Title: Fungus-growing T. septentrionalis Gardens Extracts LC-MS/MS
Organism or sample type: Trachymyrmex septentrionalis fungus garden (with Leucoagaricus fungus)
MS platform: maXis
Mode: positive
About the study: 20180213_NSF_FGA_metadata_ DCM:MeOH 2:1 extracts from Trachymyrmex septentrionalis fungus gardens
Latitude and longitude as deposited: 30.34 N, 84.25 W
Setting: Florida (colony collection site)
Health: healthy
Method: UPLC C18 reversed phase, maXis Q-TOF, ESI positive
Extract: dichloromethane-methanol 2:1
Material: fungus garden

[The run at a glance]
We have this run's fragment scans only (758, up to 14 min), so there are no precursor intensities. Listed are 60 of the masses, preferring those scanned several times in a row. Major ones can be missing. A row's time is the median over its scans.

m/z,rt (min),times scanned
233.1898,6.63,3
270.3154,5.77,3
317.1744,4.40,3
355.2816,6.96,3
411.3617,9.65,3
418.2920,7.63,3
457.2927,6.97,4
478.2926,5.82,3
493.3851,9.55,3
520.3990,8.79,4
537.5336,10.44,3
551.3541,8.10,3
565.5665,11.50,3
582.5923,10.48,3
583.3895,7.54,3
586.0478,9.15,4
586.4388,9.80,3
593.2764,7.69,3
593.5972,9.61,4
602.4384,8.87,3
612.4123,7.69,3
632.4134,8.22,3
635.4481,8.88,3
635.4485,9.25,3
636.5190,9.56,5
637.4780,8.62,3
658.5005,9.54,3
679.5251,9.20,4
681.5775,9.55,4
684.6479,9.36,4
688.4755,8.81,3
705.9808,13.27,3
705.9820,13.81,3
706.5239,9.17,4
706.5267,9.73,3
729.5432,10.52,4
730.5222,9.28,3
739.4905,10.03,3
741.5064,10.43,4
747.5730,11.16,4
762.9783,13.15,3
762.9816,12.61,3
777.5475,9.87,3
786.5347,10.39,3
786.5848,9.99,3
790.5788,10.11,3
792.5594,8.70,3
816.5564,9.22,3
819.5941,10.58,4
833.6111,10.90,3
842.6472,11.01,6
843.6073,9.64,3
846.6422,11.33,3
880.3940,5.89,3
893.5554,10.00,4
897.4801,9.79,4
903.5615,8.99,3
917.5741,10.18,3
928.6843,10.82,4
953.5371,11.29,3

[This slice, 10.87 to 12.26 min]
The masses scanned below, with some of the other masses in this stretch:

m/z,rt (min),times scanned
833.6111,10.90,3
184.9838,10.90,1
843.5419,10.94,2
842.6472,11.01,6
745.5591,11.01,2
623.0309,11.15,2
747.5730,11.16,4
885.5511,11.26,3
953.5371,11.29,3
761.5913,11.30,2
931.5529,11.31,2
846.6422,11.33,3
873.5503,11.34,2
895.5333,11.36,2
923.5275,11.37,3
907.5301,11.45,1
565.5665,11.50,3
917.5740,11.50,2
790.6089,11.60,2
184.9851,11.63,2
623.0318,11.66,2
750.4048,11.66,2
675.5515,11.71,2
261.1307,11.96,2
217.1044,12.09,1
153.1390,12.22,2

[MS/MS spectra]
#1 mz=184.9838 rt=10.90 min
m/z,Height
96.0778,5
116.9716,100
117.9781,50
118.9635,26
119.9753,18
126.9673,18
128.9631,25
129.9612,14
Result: Likely inorganic or metal-containing ion. Estimated probability 0.80.

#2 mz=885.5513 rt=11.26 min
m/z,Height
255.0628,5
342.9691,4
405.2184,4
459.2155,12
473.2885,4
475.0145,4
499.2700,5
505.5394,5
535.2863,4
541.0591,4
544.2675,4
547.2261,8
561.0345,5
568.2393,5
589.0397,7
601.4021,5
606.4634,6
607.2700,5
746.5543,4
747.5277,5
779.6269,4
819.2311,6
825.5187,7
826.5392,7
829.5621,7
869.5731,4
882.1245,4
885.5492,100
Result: Tentative composition C55H73N4O6+. This ion alone may not settle the call. Estimated probability 0.52.

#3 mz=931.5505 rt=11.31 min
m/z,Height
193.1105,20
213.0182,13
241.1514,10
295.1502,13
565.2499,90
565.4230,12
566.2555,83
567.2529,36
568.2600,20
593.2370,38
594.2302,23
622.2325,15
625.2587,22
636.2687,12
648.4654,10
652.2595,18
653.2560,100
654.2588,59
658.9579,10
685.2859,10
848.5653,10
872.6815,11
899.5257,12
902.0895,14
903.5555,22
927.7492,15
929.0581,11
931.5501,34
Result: Precursor loses CO to 903.5555, CH4O to 899.5257. No confident formula. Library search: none.

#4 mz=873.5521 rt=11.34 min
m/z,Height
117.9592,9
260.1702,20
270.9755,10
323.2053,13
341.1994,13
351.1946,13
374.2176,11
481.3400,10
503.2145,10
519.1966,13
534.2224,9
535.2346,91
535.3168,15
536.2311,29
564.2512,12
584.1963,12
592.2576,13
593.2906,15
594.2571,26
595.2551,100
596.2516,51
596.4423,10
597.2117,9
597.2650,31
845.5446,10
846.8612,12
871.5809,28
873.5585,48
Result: Tentative composition C54H73N4O6+. Estimated probability 0.57. Likely class: Tetrapyrroles and derivatives.
Structure candidates for C54H72N4O6 [M+H]+, most likely first:
- CCC1=C(C)c2cc3[nH]c(cc4nc(c5c6[nH]c(cc1n2)c(C)c6C(=O)C5C(=O)OC)C(CCC(=O)OCC=C(C)CCCC(C)CCCC(C)CCCC(C)C)C4C)c(C)c3C=O (19%)
- CCC1=C(C)c2cc3[nH]c(cc4nc(c5c6[nH]c(cc1n2)c(C)c6C(O)=C5C(=O)OC)C(CCC(=O)OCC=C(C)CCCC(C)CCCC(C)CCCC(C)C)C4C)c(C)c3C=O (4%)
- CCC1=C(C)c2cc3nc(cc4[nH]c(c5c6[nH]c(cc1n2)c(C)c6C(O)=C5C(=O)OC)C(CCC(=O)OCC=C(C)CCCC(C)CCCC(C)CCCC(C)C)C4C)C(C)=C3C=O (4%)
- something else (73%)

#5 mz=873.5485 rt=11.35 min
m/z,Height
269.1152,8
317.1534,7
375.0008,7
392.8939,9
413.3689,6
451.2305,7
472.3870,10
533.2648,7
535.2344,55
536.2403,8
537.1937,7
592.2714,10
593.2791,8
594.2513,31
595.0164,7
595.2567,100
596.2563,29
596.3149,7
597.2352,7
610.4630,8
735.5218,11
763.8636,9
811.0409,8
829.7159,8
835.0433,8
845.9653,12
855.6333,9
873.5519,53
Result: Tentative composition C54H73N4O6+. Estimated probability 0.57. Likely class: Tetrapyrroles and derivatives.
Structure candidates for C54H72N4O6 [M+H]+, most likely first:
- CCC1=C(C)c2cc3[nH]c(cc4nc(c5c6[nH]c(cc1n2)c(C)c6C(=O)C5C(=O)OC)C(CCC(=O)OCC=C(C)CCCC(C)CCCC(C)CCCC(C)C)C4C)c(C)c3C=O (20%)
- CCC1=C(C)C2=CC3=NC(=C(C)C3=CO)C=C3N=C(C4=c5[nH]c(c(C)c5C(=O)C4C(=O)OC)=CC1=N2)C(CCC(=O)OCC=C(C)CCCC(C)CCCC(C)CCCC(C)C)C3C (5%)
- CCC1=C(C)c2cc3nc(cc4[nH]c(c5c6[nH]c(cc1n2)c(C)c6C(O)=C5C(=O)OC)C(CCC(=O)OCC=C(C)CCCC(C)CCCC(C)CCCC(C)C)C4C)C(C)=C3C=O (4%)
- CCC1=C(C)c2cc3[nH]c(cc4nc(c5c6[nH]c(cc1n2)c(C)c6C(O)=C5C(=O)OC)C(CCC(=O)OCC=C(C)CCCC(C)CCCC(C)CCCC(C)C)C4C)c(C)c3C=O (4%)
- something else (67%)

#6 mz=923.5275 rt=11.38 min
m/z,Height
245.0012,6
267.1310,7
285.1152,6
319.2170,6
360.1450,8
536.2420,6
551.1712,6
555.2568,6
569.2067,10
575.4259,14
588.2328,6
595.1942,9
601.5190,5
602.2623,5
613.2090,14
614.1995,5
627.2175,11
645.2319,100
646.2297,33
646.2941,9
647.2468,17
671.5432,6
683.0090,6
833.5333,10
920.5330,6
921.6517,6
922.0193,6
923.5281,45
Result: Tentative composition C55H72N4NaO7+. Estimated probability 0.57.

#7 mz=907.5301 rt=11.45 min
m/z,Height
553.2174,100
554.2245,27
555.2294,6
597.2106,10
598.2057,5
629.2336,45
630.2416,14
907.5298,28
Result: Tentative composition C55H72N4NaO6+. Estimated probability 0.51.
Structure candidates for C55H72N4O6 [M+Na]+, most likely first:
- Pheophytin-b, C=Cc1c(C)c2cc3nc(c4c5[nH]c(cc6nc(cc1[nH]2)C(C=O)=C6CC)c(C)c5C(=O)C4C(=O)OC)C(CCC(=O)OCC=C(C)CCCC(C)CCCC(C)CCCC(C)C)C3C (12%)
- something else (88%)

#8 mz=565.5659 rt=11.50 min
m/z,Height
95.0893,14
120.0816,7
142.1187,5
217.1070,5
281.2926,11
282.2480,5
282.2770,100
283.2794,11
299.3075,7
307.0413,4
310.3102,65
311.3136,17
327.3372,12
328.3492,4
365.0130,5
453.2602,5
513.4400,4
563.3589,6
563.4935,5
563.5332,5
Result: Composition C36H73N2O2+; not identified further. This scan alone may not settle the call.

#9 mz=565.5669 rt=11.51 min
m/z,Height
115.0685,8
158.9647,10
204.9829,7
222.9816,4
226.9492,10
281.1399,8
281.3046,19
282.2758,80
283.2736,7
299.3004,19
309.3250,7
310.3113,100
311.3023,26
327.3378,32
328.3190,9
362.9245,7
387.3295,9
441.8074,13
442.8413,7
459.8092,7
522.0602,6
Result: C36H73N2O2+; most likely C36H72N2O2 as [M+H]+. No structure assigned. Some main peaks are unassigned, so the spectrum may be mixed.

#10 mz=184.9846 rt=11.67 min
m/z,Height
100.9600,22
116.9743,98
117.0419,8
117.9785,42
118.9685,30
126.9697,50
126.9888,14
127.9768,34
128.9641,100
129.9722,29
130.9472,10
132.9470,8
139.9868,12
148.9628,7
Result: Likely inorganic or metal-containing ion. Estimated probability 0.80.

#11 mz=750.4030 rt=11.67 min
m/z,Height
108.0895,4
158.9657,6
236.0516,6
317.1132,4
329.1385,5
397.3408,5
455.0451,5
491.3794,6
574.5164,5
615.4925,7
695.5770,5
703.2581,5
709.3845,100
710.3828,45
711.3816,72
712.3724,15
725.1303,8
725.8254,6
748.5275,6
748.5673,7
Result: Candidate ion formulas, none certain: C39H60NO13+ 0.10. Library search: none.

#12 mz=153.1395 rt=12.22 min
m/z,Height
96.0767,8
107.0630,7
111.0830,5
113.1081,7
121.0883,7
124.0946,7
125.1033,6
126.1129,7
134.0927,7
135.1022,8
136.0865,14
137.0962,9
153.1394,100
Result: Tentative composition C9H17N2+. This scan alone may not settle the call.

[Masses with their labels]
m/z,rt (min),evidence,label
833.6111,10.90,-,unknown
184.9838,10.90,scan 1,probably an inorganic or metal-containing ion
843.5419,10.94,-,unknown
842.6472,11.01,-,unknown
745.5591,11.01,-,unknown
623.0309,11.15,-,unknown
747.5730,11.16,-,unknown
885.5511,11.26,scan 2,tentatively C55H73N4O6+
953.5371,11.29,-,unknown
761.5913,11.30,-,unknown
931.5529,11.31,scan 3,unknown
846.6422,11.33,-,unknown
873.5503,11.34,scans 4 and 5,tentatively C54H73N4O6+
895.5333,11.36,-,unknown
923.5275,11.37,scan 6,tentatively C55H72N4NaO7+
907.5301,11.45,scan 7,tentatively C55H72N4NaO6+
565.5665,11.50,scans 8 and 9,probably C36H72N2O2 [M+H]+ (the spectrum may be mixed)
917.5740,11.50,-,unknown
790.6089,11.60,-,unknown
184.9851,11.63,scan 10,probably an inorganic or metal-containing ion
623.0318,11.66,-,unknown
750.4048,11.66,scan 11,unknown
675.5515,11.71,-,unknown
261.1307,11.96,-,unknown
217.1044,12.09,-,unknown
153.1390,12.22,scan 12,tentatively C9H17N2+